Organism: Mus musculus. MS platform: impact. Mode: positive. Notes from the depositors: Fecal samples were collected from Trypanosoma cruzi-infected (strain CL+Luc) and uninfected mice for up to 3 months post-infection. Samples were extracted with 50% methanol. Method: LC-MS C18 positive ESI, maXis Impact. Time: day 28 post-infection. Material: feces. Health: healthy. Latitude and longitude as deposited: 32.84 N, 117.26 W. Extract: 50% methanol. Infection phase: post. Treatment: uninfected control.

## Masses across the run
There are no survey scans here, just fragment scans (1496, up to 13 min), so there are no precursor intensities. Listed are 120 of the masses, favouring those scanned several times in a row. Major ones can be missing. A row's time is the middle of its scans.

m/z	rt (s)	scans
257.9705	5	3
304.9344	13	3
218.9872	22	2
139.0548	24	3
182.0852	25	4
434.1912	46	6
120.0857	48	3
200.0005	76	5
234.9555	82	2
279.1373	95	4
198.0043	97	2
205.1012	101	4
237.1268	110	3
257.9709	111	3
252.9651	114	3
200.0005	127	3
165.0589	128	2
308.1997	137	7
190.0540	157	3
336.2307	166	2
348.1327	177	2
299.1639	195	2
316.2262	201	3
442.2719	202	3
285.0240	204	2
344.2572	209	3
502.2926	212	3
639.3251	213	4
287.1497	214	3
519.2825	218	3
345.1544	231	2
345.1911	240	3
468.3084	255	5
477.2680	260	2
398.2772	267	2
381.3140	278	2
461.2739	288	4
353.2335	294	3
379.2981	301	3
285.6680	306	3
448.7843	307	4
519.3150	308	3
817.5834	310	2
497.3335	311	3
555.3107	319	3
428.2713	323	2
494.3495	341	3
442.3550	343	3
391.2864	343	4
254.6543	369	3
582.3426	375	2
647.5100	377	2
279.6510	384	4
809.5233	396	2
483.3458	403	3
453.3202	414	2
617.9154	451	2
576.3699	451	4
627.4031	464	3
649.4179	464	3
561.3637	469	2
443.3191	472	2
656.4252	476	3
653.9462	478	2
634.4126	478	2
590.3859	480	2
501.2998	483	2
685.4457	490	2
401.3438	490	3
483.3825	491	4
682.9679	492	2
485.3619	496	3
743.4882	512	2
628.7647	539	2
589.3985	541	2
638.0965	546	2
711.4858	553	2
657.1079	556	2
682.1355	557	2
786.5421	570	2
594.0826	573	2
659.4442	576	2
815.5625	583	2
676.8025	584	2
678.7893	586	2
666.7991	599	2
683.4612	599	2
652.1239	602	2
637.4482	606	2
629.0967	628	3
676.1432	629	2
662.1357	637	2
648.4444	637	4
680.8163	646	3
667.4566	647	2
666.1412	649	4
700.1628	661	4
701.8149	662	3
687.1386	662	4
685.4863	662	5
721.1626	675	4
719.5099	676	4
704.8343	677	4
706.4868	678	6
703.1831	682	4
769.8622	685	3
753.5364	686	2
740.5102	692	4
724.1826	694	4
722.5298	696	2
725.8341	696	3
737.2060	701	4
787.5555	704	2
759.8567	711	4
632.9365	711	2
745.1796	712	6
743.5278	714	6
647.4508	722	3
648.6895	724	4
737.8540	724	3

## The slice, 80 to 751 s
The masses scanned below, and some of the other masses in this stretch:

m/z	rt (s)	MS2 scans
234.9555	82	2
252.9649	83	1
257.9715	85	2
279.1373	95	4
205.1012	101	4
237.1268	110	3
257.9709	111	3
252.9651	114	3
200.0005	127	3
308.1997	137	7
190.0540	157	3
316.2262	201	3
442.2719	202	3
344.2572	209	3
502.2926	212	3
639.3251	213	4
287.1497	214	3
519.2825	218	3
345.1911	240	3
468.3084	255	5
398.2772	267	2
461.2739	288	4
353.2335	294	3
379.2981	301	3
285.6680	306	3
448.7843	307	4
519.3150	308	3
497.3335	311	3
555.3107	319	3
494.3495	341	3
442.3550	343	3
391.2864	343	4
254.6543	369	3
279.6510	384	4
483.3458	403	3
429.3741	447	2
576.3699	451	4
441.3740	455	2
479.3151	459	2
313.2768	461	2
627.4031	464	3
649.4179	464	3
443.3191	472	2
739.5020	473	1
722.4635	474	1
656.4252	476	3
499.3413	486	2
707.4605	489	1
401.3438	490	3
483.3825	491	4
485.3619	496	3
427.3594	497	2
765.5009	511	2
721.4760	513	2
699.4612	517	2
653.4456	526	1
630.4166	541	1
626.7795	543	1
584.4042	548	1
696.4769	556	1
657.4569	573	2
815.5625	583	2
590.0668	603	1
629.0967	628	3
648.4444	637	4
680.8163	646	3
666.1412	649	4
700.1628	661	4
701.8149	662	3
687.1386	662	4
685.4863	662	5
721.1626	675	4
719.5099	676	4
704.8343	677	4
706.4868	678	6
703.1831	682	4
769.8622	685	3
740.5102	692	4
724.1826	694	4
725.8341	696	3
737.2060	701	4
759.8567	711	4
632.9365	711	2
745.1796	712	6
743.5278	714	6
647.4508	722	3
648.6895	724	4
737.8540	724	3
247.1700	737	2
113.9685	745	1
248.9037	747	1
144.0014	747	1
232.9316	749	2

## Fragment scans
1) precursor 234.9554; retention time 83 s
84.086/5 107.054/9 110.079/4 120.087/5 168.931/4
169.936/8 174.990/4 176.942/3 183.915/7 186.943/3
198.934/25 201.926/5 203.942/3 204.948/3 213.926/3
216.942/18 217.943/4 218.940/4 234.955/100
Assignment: Likely inorganic or metal-containing ion. Estimated probability 0.80.

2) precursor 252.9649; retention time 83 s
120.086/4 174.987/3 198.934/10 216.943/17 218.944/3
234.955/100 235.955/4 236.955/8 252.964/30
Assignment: Likely inorganic or metal-containing ion. Estimated probability 0.80.

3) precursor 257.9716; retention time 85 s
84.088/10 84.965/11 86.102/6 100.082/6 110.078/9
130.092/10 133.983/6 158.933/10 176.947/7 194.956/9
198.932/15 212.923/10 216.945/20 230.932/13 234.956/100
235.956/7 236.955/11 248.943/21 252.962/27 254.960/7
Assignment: Likely inorganic or metal-containing ion. Estimated probability 0.80.

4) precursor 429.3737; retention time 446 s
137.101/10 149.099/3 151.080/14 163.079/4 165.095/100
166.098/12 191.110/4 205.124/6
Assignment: Ion formula probably C29H49O2+. This scan alone may not settle the call. Much of the strong signal is not assigned to this ion.

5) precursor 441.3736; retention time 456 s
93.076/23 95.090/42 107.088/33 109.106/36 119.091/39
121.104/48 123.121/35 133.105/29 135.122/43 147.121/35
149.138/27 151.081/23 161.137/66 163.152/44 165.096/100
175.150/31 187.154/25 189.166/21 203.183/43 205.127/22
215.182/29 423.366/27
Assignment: Ion formula C30H49O2+; adduct and structure open. Much of the strong signal is not assigned to this ion.

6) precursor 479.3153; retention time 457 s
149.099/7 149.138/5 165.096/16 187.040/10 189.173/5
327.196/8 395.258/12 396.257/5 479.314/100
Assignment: Ion formula probably C29H44NaO4+.

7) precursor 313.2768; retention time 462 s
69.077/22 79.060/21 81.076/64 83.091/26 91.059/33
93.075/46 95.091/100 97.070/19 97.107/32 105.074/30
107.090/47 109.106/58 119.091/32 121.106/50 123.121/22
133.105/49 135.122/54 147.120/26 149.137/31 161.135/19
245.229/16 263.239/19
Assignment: Ion formula probably C19H37O3+. This scan alone may not settle the call. Much of the strong signal is not assigned to this ion.

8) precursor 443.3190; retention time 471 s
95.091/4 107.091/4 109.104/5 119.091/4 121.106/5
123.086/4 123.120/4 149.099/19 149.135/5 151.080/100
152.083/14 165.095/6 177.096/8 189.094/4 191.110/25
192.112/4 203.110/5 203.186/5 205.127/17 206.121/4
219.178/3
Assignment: Ion formula probably C28H43O4+. This scan alone may not settle the call. Much of the strong signal is not assigned to this ion.

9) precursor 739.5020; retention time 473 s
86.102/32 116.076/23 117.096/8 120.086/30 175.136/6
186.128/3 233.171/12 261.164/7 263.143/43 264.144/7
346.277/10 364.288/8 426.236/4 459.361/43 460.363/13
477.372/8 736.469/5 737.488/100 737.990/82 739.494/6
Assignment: Ion formula C42H67N4O7+; adduct and structure open. This scan alone may not settle the call.

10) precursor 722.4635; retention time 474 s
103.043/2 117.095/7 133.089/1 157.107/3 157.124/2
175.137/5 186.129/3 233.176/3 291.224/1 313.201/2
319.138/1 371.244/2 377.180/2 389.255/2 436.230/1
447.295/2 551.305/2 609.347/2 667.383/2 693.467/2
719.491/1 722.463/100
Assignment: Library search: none. No formula scored well.

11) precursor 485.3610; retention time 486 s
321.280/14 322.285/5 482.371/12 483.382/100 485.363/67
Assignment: Ion formula probably C29H50NaO4+. Another ion of the same compound would help confirm this.

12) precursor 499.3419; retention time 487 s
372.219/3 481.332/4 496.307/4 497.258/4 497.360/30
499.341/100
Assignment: Ion formula probably C29H48NaO5+. This scan alone may not settle the call.

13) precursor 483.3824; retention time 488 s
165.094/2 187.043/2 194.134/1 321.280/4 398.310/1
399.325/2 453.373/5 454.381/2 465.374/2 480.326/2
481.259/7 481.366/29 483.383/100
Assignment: Ion formula probably C30H52NaO3+. This scan alone may not settle the call.

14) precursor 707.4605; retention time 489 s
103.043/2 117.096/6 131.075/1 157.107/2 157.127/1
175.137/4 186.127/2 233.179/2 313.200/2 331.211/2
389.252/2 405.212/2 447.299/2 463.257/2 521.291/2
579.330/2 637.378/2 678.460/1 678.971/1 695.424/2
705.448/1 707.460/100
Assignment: Ion formula probably C34H68NaO13+. This scan alone may not settle the call.

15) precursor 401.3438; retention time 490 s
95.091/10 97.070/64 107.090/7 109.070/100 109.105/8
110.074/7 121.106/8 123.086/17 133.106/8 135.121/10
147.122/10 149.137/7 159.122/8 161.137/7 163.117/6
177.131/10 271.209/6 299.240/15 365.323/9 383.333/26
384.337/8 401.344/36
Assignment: Likely formula C27H44O2 ([M+H]+, ion C27H45O2+). Much of the strong signal is not assigned to this ion.

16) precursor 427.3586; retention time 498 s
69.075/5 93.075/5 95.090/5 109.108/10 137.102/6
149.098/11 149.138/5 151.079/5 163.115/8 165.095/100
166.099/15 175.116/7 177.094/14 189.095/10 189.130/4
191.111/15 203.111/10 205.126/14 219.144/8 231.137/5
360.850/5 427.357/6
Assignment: Ion formula C29H47O2+; adduct and structure open. This scan alone may not settle the call. Much of the strong signal is not assigned to this ion.

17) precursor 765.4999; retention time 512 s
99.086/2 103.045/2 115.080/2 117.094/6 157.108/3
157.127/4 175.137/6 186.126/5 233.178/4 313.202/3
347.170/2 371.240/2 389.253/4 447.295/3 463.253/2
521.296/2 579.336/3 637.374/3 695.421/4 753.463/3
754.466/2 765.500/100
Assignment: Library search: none. No formula scored well.

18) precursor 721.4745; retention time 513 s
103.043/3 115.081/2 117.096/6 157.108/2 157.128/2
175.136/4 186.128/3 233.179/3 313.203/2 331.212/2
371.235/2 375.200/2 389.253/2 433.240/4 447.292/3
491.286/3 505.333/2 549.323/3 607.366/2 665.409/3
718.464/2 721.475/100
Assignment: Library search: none. No formula scored well. Neutral losses: C4H8 to 665.409.

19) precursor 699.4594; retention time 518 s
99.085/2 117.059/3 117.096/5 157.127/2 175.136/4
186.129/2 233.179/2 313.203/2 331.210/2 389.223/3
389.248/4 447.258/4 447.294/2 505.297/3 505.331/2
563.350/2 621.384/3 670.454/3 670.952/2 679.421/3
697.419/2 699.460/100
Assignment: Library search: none. No formula scored well.

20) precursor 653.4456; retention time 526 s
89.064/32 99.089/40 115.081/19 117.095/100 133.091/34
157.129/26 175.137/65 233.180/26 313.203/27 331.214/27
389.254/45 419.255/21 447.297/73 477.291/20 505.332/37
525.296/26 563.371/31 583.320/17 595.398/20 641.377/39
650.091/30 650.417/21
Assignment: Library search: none. No formula scored well.

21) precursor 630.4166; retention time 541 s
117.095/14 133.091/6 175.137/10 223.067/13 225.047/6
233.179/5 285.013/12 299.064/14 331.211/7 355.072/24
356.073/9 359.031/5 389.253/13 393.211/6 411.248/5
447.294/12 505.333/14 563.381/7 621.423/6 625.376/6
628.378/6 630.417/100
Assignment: Likely siloxane background ion. This scan alone may not settle the call. Estimated probability 0.93.

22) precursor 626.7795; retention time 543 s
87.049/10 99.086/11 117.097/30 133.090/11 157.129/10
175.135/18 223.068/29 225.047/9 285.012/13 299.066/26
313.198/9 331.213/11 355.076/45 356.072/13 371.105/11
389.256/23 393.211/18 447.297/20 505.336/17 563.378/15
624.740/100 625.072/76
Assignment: Likely siloxane background ion. Estimated probability 0.95.

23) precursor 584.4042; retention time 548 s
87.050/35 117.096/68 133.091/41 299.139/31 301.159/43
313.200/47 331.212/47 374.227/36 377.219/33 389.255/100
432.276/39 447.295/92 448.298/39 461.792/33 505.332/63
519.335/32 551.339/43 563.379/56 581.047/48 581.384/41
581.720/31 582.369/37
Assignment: Ion formula probably C28H58NO11+. This spectrum alone may not be enough to confirm it. Much of the strong signal is not assigned to this ion.

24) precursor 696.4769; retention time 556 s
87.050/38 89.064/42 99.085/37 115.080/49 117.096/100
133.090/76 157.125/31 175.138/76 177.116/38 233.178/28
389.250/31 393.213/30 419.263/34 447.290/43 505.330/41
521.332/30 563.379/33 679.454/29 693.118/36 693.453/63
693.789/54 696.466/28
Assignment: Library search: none. No formula scored well. Neutral losses: NH3 to 679.454.

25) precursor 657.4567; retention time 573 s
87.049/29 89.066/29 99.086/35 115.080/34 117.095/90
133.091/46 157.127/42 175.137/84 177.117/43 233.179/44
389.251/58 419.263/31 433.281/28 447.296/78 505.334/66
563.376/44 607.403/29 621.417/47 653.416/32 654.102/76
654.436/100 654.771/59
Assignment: Ion formula probably C34H66NaO10+. This spectrum alone may not be enough to confirm it. Much of the strong signal is not assigned to this ion.

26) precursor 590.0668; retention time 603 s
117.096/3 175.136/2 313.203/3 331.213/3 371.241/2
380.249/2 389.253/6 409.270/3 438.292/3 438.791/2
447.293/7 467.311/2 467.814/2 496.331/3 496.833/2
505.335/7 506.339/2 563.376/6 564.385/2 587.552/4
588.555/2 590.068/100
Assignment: Likely inorganic or metal-containing ion. This scan alone may not settle the call. Estimated probability 0.78.

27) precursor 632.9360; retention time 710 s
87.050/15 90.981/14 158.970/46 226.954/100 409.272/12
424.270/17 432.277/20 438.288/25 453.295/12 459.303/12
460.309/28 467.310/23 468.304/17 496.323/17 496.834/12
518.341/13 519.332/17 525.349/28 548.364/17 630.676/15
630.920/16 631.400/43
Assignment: Likely inorganic or metal-containing ion. This scan alone may not settle the call. Estimated probability 0.72.

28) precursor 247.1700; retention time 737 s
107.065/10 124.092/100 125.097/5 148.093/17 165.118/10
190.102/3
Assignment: Ion formula probably C12H19N6+. This scan alone may not settle the call. Much of the strong signal is not assigned to this ion.

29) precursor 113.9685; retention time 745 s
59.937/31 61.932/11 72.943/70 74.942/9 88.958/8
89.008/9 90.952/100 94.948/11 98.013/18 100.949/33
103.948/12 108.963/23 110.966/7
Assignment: Likely inorganic or metal-containing ion. Estimated probability 0.80.

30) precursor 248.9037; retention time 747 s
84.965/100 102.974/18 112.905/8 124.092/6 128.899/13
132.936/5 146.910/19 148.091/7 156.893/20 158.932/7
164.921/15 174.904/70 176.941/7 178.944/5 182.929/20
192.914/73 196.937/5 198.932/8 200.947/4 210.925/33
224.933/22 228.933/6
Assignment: Likely inorganic or metal-containing ion. Estimated probability 0.80.

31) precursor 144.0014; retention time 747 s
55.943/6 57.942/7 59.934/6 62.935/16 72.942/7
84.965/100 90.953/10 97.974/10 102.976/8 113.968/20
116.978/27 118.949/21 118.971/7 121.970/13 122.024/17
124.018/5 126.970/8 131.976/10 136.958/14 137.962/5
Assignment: Likely inorganic or metal-containing ion. This scan alone may not settle the call. Estimated probability 0.54.

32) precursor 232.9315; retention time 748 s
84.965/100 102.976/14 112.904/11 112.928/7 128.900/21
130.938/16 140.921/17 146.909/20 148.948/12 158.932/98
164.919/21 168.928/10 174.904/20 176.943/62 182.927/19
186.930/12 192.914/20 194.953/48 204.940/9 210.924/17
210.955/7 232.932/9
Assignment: Likely inorganic or metal-containing ion. Estimated probability 0.80.

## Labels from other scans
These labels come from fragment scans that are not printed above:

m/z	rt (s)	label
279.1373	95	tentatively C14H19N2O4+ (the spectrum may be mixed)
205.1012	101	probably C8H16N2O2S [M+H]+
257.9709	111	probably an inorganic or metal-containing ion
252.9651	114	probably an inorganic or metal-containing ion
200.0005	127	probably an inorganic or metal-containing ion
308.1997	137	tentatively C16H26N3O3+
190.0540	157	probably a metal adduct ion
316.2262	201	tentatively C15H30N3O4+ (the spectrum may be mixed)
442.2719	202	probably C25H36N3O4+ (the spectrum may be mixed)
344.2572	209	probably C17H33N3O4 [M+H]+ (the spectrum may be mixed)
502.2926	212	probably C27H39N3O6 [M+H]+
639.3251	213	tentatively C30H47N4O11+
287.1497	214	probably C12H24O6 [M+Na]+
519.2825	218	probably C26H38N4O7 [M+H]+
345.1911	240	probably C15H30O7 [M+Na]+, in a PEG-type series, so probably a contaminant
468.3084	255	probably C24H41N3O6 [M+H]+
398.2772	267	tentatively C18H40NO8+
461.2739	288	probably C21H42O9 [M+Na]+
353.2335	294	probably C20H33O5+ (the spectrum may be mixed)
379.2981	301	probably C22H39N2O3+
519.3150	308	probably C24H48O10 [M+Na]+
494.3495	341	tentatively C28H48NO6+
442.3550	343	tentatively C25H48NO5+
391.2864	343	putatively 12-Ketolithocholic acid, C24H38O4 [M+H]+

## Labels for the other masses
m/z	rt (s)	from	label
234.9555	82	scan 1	probably an inorganic or metal-containing ion
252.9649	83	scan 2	probably an inorganic or metal-containing ion
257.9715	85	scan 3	probably an inorganic or metal-containing ion
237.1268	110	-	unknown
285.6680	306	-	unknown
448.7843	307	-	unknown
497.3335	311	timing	probably [M+H]+ of the molecule that gives 519.3150 (C24H48O10)
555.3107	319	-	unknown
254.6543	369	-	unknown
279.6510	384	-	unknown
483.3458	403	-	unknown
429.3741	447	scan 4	tentatively C29H49O2+ (the spectrum may be mixed)
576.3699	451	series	probably a PEG-type polymer or detergent, in a series with steps of C2H4O
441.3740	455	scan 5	probably C30H49O2+ (the spectrum may be mixed)
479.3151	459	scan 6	tentatively C29H44NaO4+
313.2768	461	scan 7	tentatively C19H37O3+ (the spectrum may be mixed)
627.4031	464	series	probably a PEG-type polymer or detergent, in a series with steps of C2H4O
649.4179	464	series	probably a PEG-type polymer or detergent, in a series with steps of C2H4O
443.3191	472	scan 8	tentatively C28H43O4+ (the spectrum may be mixed)
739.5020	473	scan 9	probably C42H67N4O7+
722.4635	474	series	probably a PEG-type polymer or detergent, in a series with steps of C2H4O
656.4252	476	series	probably a PEG-type polymer or detergent, in a series with steps of C2H4O
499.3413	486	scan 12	tentatively C29H48NaO5+
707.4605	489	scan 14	tentatively C34H68NaO13+, in a PEG-type series, so probably a contaminant
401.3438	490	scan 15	probably C27H44O2 [M+H]+ (the spectrum may be mixed)
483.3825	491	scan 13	tentatively C30H52NaO3+
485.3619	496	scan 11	tentatively C29H50NaO4+
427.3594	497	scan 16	probably C29H47O2+ (the spectrum may be mixed)
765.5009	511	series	probably a PEG-type polymer or detergent, in a series with steps of C2H4O
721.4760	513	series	probably a PEG-type polymer or detergent, in a series with steps of C2H4O
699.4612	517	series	probably a PEG-type polymer or detergent, in a series with steps of C2H4O
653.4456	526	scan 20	unknown
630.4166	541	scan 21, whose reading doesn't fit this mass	unknown
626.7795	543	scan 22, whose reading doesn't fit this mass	unknown
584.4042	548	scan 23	tentatively C28H58NO11+ (the spectrum may be mixed)
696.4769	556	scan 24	unknown
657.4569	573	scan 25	tentatively C34H66NaO10+ (the spectrum may be mixed), in a PEG-type series, so probably a contaminant
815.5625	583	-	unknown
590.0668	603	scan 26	probably an inorganic or metal-containing ion
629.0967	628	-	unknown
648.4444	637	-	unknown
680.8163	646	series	probably a PEG-type polymer or detergent, in a series with steps of C2H4O
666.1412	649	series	probably a PEG-type polymer or detergent, in a series with steps of C2H4O
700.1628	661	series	probably a PEG-type polymer or detergent, in a series with steps of C2H4O
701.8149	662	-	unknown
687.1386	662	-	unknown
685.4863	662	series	probably a PEG-type polymer or detergent, in a series with steps of C2H4O
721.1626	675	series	probably a PEG-type polymer or detergent, in a series with steps of C2H4O
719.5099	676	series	probably a PEG-type polymer or detergent, in a series with steps of C2H4O
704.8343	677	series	probably a PEG-type polymer or detergent, in a series with steps of C2H4O
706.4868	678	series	probably a PEG-type polymer or detergent, in a series with steps of C2H4O
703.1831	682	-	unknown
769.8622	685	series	probably a PEG-type polymer or detergent, in a series with steps of C2H4O
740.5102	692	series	probably a PEG-type polymer or detergent, in a series with steps of C2H4O
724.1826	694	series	probably a PEG-type polymer or detergent, in a series with steps of C2H4O
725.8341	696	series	probably a PEG-type polymer or detergent, in a series with steps of C2H4O
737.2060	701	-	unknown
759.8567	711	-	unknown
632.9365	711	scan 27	probably an inorganic or metal-containing ion
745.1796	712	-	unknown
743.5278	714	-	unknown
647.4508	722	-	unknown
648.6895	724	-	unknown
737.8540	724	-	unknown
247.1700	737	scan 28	tentatively C12H19N6+ (the spectrum may be mixed)
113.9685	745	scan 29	probably an inorganic or metal-containing ion
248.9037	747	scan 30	probably an inorganic or metal-containing ion
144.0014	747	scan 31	probably an inorganic or metal-containing ion
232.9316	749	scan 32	probably an inorganic or metal-containing ion

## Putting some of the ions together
- At 308 s, 2 masses probably come from one molecule, C24H48O10: 519.3150 [M+Na]+ and 497.3335 [M+H]+.